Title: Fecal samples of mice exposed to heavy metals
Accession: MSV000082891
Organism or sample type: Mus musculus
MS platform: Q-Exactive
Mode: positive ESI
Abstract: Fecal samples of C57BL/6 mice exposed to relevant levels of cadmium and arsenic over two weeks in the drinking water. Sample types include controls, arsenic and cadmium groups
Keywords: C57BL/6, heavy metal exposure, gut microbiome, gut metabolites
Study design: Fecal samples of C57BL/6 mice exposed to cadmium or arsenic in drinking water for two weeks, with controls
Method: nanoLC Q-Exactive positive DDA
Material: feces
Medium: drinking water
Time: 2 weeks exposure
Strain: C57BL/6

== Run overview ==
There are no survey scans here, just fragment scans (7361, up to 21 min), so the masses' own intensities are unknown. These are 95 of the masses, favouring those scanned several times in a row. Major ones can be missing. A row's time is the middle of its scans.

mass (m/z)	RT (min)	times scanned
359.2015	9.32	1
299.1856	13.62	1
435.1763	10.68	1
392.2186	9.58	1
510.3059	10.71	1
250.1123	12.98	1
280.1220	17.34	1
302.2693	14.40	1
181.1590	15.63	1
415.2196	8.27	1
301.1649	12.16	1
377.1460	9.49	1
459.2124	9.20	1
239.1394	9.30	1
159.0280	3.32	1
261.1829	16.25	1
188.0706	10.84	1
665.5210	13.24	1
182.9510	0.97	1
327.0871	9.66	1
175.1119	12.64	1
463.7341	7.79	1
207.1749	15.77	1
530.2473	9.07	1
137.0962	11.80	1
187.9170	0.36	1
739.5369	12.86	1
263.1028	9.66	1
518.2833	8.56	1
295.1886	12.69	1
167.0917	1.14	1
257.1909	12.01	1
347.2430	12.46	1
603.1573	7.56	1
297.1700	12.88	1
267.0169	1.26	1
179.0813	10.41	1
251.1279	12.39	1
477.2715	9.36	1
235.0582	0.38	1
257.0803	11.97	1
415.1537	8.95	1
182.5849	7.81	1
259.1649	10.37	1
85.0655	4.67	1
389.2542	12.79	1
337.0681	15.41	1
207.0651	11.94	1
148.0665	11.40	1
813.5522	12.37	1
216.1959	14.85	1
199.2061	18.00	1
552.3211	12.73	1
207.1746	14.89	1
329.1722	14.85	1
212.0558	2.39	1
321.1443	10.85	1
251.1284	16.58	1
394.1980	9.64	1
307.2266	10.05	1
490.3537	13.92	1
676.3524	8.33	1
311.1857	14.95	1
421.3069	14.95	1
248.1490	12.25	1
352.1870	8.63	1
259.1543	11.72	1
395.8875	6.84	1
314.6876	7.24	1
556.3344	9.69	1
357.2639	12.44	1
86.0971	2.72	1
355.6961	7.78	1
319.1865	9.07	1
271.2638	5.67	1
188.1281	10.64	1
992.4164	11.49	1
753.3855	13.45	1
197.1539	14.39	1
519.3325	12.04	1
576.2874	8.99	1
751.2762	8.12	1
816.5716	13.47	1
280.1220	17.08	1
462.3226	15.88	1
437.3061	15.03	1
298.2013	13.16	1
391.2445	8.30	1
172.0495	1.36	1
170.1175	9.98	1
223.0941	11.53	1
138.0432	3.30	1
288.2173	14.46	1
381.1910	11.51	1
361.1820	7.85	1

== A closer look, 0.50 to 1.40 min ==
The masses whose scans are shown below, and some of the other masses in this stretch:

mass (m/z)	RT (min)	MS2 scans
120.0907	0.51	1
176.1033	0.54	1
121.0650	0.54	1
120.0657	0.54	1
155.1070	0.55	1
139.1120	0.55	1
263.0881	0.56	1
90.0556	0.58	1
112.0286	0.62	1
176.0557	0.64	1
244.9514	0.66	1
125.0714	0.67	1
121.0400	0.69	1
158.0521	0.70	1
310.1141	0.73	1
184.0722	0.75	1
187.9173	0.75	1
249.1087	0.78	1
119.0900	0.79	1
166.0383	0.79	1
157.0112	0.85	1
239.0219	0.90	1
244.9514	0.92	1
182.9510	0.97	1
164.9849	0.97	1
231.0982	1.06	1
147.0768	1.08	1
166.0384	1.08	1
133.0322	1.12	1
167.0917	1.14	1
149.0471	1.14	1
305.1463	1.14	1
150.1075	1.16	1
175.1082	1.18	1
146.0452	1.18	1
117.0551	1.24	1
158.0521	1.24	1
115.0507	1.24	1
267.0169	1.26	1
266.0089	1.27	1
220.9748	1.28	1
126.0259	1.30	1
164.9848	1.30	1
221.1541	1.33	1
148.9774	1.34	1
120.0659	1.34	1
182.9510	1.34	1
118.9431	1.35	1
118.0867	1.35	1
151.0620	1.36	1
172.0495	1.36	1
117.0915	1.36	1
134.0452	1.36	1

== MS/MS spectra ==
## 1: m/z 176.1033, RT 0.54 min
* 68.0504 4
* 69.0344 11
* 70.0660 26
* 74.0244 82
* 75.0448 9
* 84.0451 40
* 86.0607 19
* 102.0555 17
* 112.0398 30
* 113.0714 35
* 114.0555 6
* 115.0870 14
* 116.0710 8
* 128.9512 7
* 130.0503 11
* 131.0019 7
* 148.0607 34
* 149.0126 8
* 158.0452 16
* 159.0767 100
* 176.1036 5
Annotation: Tentatively Citrulline, NC(=O)NCCCC(N)C(=O)O or a related isomer (C6H13N3O3, [M+H]+).
Structure candidates for C6H13N3O3 [M+H]+, most likely first: Citrulline, NC(=O)NCCCC(N)C(=O)O (26%) | something else (74%)
Peak assignments: 176.1036 = C6H14N3O3+ (precursor) | 159.0767 = C6H11N2O3+ (loss of NH3) | 130.0503 = C5H8NO3+ (loss of CH6N2) | 116.0710 = C5H10NO2+ (loss of CH4N2O) | 115.0870 = C5H11N2O+ (loss of CH3NO2) | 114.0555 = C5H8NO2+ (loss of CH6N2O) | 113.0714 = C5H9N2O+ (loss of CH5NO2) | 112.0398 = C5H6NO2+ | 102.0555 = C4H8NO2+ (loss of C2H6N2O) | 86.0607 = C4H8NO+ (loss of C2H6N2O2) | 84.0451 = C4H6NO+ (loss of C2H8N2O2) | 75.0448 = C3H7O2+ (loss of C3H7N3O) | 74.0244 = C2H4NO2+ (loss of C4H10N2O) | 70.0660 = C4H8N+ (loss of C2H6N2O3) | 69.0344 = C4H5O+ (loss of C2H9N3O2) | 68.0504 = C4H6N+ (loss of C2H8N2O3)

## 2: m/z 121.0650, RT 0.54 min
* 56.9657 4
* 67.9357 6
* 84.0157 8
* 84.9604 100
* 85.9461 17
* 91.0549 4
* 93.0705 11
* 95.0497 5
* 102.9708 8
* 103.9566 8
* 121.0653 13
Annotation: Composition C8H9O+; not identified further. May be an in-source fragment. Some main peaks are unassigned, so the spectrum may be mixed.

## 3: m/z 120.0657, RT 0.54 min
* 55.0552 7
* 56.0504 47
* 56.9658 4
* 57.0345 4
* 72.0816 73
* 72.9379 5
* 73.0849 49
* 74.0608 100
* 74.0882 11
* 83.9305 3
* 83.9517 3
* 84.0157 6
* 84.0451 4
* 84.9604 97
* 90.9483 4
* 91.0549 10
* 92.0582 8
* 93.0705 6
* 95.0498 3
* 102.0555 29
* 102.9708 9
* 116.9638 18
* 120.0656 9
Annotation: C4H10NO3+; most likely C4H9NO3 as [M+H]+. No structure assigned.

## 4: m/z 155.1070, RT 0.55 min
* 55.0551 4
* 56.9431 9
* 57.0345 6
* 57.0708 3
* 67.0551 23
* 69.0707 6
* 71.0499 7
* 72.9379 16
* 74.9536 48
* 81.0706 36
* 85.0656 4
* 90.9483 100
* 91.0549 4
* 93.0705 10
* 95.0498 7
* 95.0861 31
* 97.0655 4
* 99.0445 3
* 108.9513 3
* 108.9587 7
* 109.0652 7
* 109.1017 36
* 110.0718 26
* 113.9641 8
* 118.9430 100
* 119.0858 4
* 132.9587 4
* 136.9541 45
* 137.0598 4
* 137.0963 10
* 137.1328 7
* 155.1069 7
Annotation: C9H15O2+; most likely C9H14O2 as [M+H]+. No structure assigned. Some main peaks are unassigned, so the spectrum may be mixed.

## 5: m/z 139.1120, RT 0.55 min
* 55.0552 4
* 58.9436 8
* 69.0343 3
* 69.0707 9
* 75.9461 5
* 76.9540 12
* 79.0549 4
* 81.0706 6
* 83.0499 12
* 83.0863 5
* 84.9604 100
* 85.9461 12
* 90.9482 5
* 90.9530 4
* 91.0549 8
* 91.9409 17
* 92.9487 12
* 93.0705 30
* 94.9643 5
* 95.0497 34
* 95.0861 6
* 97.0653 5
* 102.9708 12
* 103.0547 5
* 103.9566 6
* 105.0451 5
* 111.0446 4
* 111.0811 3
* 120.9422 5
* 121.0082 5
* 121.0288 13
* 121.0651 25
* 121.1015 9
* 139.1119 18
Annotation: C9H15O+; most likely C9H14O as [M+H]+. No structure assigned. Some main peaks are unassigned, so the spectrum may be mixed.

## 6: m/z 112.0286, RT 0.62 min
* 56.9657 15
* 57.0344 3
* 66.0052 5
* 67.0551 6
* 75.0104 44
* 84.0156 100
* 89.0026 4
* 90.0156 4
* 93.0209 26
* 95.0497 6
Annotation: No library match. Formula: undetermined.

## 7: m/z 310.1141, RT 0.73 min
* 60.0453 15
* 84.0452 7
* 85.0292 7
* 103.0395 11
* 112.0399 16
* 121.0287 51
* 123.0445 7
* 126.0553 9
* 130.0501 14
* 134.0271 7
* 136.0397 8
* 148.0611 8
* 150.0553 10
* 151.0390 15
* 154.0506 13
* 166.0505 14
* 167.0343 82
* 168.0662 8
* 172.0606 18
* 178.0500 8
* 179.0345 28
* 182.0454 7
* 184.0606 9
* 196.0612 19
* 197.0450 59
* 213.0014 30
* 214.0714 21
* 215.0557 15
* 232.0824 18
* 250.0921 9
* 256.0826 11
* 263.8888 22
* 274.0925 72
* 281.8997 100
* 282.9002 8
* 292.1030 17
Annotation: C11H20NO9+; most likely C11H19NO9 as [M+H]+. No structure assigned.
Peak assignments: 292.1030 = C11H18NO8+ (loss of H2O) | 274.0925 = C11H16NO7+ (loss of 2 H2O) | 256.0826 = C11H14NO6+ (loss of 3 H2O) | 250.0921 = C9H16NO7+ (loss of C2H4O2) | 232.0824 = C9H14NO6+ (loss of C2H6O3) | 215.0557 = C9H11O6+ | 214.0714 = C9H12NO5+ | 197.0450 = C9H9O5+ | 196.0612 = C9H10NO4+ | 184.0606 = C8H10NO4+ | 182.0454 = C8H8NO4+ | 179.0345 = C9H7O4+ | 178.0500 = C9H8NO3+ | 172.0606 = C7H10NO4+ (loss of C4H10O5) | 168.0662 = C8H10NO3+ | 167.0343 = C8H7O4+ | 166.0505 = C8H8NO3+ | 154.0506 = C7H8NO3+ | 151.0390 = C8H7O3+ | 150.0553 = C8H8NO2+ | 148.0611 = C5H10NO4+ (loss of C6H10O5) | 136.0397 = C7H6NO2+ | 130.0501 = C5H8NO3+ (loss of C6H12O6) | 126.0553 = C6H8NO2+ (loss of C5H12O7) | 123.0445 = C7H7O2+ | 121.0287 = C7H5O2+ | 112.0399 = C5H6NO2+ (loss of C6H14O7) | 103.0395 = C4H7O3+ | 85.0292 = C4H5O2+ | 84.0452 = C4H6NO+ | 60.0453 = C2H6NO+

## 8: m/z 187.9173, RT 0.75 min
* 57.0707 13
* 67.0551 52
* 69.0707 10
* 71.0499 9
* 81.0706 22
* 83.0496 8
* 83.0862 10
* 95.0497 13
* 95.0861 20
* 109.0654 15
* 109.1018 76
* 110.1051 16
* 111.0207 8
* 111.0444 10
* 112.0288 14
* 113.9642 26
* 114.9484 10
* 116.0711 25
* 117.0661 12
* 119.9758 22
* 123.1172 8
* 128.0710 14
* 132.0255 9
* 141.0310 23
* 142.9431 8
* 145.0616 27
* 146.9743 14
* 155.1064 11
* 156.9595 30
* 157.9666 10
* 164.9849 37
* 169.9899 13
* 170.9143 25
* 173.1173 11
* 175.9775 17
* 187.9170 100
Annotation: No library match. Formula: undetermined.

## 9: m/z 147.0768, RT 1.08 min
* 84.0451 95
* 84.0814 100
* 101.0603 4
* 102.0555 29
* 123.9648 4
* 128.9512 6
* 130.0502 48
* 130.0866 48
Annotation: Best structure, with high confidence: Glutamine, NC(=O)CCC(N)C(=O)O (C5H10N2O3, [M+H]+). Class: Carboxylic acids and derivatives.
Structure candidates for C5H10N2O3 [M+H]+, most likely first: Glutamine, NC(=O)CCC(N)C(=O)O (91%) | something else (9%)
Peak assignments: 130.0502 = C5H8NO3+ (loss of NH3) | 102.0555 = C4H8NO2+ (loss of CH3NO) | 84.0451 = C4H6NO+ (loss of CH5NO2)

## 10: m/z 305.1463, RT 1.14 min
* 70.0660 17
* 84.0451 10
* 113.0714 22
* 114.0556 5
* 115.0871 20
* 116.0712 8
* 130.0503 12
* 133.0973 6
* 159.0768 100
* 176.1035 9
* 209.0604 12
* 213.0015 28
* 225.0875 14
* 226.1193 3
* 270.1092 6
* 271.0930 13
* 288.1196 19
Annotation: [M+H]+ of C11H20N4O6, probably gamma-glutamylcitrulline, NC(=O)NCCCC(NC(=O)CCC(N)C(=O)O)C(=O)O. Class: Carboxylic acids and derivatives.
Structure candidates for C11H20N4O6 [M+H]+, most likely first: gamma-glutamylcitrulline, NC(=O)NCCCC(NC(=O)CCC(N)C(=O)O)C(=O)O (74%) | something else (26%)
Peak assignments: 288.1196 = C11H18N3O6+ (loss of NH3) | 270.1092 = C11H16N3O5+ (loss of H2O + NH3) | 225.0875 = C10H13N2O4+ | 176.1035 = C6H14N3O3+ from *NC(CCCNC(N)=O)C(=O)O | 159.0768 = C6H11N2O3+ from *C(CCCNC(N)=O)C(=O)O | 133.0973 = C5H13N2O2+ (loss of C6H8N2O4) | 130.0503 = C5H8NO3+ from *C(=O)CCC(N)C(=O)O | 116.0712 = C5H10NO2+ (loss of C6H11N3O4) | 115.0871 = C5H11N2O+ (loss of C6H10N2O5) | 114.0556 = C5H8NO2+ (loss of C6H13N3O4) | 113.0714 = C5H9N2O+ (loss of C6H12N2O5) | 84.0451 = C4H6NO+ | 70.0660 = C4H8N+

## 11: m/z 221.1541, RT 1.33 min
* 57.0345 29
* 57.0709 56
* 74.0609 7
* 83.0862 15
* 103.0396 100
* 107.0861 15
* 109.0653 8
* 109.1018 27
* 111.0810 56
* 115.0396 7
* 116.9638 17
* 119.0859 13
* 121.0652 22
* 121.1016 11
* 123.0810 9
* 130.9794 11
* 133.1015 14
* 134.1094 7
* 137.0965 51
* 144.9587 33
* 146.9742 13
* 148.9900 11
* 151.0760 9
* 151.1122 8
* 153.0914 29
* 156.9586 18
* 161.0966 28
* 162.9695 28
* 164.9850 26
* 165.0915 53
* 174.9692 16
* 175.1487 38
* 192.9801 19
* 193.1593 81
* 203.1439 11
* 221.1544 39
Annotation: Ion formula probably C14H21O2+.
Peak assignments: 221.1544 = C14H21O2+ (precursor) | 203.1439 = C14H19O+ (loss of H2O) | 193.1593 = C13H21O+ (loss of CO) | 175.1487 = C13H19+ (loss of CH2O2) | 165.0915 = C10H13O2+ (loss of C4H8) | 161.0966 = C11H13O+ (loss of C3H8O) | 153.0914 = C9H13O2+ (loss of C5H8) | 151.1122 = C10H15O+ (loss of C4H6O) | 151.0760 = C9H11O2+ (loss of C5H10) | 137.0965 = C9H13O+ (loss of C5H8O) | 133.1015 = C10H13+ (loss of C4H8O2) | 123.0810 = C8H11O+ (loss of C6H10O) | 121.1016 = C9H13+ (loss of C5H8O2) | 121.0652 = C8H9O+ (loss of C6H12O) | 119.0859 = C9H11+ (loss of C5H10O2) | 111.0810 = C7H11O+ (loss of C7H10O) | 109.1018 = C8H13+ (loss of C6H8O2) | 109.0653 = C7H9O+ (loss of C7H12O) | 107.0861 = C8H11+ (loss of C6H10O2) | 83.0862 = C6H11+ (loss of C8H10O2) | 57.0709 = C4H9+ (loss of C10H12O2) | 57.0345 = C3H5O+ (loss of C11H16O)

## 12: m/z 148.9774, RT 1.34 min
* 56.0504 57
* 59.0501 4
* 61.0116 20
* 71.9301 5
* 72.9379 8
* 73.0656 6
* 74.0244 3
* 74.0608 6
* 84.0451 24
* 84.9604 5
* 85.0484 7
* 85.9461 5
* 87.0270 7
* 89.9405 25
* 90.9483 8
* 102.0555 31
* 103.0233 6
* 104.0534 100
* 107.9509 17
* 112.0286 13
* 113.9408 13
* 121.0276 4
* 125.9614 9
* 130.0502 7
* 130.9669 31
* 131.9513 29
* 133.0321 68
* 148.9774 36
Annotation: Probably not a sample metabolite as such: iron adduct ion, FeC2H7NO3+. This scan alone may not settle the call.

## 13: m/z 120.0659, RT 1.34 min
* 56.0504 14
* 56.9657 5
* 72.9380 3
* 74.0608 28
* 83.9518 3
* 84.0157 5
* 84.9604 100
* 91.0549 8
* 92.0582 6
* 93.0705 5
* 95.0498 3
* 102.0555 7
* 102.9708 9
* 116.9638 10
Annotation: Composition C4H10NO3+; not identified further. Some main peaks are unassigned, so the spectrum may be mixed.

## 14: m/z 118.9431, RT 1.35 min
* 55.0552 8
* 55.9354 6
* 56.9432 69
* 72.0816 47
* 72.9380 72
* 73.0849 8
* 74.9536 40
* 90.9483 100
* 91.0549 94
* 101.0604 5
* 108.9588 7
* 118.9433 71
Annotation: Probably not a sample metabolite as such: iron adduct ion, FeCH3O3+.

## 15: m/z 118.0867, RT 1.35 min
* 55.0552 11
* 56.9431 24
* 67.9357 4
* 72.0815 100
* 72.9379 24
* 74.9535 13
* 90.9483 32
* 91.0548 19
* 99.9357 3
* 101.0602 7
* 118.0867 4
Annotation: Composition C5H12NO2+; not identified further. Some main peaks are unassigned, so the spectrum may be mixed.

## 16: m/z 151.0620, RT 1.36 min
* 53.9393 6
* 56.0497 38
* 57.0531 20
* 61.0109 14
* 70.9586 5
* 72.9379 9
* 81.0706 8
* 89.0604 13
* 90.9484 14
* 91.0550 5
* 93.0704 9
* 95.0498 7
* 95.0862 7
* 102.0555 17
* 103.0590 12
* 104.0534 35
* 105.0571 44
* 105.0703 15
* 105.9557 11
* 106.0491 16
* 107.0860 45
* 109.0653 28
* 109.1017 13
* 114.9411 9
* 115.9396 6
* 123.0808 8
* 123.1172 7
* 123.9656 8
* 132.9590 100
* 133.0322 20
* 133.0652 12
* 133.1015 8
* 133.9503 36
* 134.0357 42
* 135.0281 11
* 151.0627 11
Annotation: Composition C5H12NO2S+; not identified further. What was isolated is the M+1 isotope of that ion.

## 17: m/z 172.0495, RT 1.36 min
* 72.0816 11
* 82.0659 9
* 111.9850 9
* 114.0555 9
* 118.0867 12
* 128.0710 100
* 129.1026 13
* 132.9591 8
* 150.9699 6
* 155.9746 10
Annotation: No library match. Formula: undetermined. By mass alone: 114.0555 C5H8NO2+.

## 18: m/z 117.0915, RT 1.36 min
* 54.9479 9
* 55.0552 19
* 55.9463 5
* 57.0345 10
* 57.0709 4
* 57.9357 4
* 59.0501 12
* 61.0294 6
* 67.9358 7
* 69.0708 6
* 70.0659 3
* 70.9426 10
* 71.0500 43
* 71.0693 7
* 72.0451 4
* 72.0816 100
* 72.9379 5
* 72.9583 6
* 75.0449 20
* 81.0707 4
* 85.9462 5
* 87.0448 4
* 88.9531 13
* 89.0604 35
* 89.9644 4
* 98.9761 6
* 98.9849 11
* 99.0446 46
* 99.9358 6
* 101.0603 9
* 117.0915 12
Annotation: C6H13O2+; most likely C6H12O2 as [M+H]+. No structure assigned. Some main peaks are unassigned, so the spectrum may be mixed.

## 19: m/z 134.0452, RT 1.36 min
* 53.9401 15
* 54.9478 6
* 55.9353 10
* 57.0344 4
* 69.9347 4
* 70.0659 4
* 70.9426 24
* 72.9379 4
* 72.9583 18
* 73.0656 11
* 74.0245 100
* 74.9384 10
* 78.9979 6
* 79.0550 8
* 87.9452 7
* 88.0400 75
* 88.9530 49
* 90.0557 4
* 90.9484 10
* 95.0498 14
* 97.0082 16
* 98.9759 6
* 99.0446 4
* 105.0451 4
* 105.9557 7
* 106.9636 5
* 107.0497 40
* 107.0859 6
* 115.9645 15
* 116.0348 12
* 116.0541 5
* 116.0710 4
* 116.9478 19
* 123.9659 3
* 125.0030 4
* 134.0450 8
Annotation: [M+H]+ of C4H7NO4, probably Aspartic acid, NC(CC(=O)O)C(=O)O. Some main peaks are unassigned, so the spectrum may be mixed.

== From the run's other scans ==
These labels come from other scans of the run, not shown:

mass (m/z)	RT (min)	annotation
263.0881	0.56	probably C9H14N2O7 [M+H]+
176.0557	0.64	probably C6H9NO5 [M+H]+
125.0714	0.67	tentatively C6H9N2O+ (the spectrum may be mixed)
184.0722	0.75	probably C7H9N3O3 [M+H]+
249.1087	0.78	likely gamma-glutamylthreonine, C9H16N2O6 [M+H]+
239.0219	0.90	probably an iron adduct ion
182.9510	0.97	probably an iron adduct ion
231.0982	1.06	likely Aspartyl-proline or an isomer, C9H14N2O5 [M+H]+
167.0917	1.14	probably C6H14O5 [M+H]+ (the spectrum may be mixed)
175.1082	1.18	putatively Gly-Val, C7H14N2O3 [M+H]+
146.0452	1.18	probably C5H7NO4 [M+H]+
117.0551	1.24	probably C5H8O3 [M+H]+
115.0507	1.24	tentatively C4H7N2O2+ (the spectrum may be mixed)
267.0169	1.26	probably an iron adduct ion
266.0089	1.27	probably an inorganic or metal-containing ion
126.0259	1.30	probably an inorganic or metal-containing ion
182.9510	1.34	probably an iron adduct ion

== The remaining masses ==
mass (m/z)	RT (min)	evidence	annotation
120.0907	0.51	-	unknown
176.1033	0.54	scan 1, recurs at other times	tentatively Citrulline or an isomer, C6H13N3O3 [M+H]+ (perhaps background, or a peak's tail)
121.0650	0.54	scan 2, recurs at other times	probably C8H9O+ (the spectrum may be mixed) (perhaps background, or a peak's tail)
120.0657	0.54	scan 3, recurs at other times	probably C4H9NO3 [M+H]+ (perhaps background, or a peak's tail)
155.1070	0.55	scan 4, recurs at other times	probably C9H14O2 [M+H]+ (the spectrum may be mixed) (perhaps background, or a peak's tail)
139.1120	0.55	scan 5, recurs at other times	probably C9H14O [M+H]+ (the spectrum may be mixed) (perhaps background, or a peak's tail)
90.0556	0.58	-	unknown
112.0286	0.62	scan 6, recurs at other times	unknown (perhaps background, or a peak's tail)
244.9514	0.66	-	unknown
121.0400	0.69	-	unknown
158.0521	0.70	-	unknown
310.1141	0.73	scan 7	probably C11H19NO9 [M+H]+
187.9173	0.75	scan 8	unknown
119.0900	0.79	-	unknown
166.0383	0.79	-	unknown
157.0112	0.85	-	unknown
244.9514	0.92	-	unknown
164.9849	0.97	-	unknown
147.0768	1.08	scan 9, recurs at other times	Glutamine, C5H10N2O3 [M+H]+ (perhaps background, or a peak's tail)
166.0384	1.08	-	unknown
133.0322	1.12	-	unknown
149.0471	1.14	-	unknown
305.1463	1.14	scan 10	likely gamma-glutamylcitrulline, C11H20N4O6 [M+H]+
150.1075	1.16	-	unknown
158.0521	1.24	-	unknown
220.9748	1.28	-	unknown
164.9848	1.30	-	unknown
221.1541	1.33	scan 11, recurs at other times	tentatively C14H21O2+ (perhaps background, or a peak's tail)
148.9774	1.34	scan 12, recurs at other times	probably an iron adduct ion (perhaps background, or a peak's tail)
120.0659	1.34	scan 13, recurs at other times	probably C4H10NO3+ (the spectrum may be mixed) (perhaps background, or a peak's tail)
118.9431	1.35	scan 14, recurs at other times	probably an iron adduct ion (perhaps background, or a peak's tail)
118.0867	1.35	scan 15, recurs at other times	probably C5H12NO2+ (the spectrum may be mixed) (perhaps background, or a peak's tail)
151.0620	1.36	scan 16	perhaps an isotope peak of C5H12NO2S+
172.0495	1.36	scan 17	unknown
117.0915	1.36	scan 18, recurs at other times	probably C6H12O2 [M+H]+ (the spectrum may be mixed) (perhaps background, or a peak's tail)
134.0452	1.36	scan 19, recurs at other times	likely Aspartic acid, C4H7NO4 [M+H]+ (the spectrum may be mixed) (perhaps background, or a peak's tail)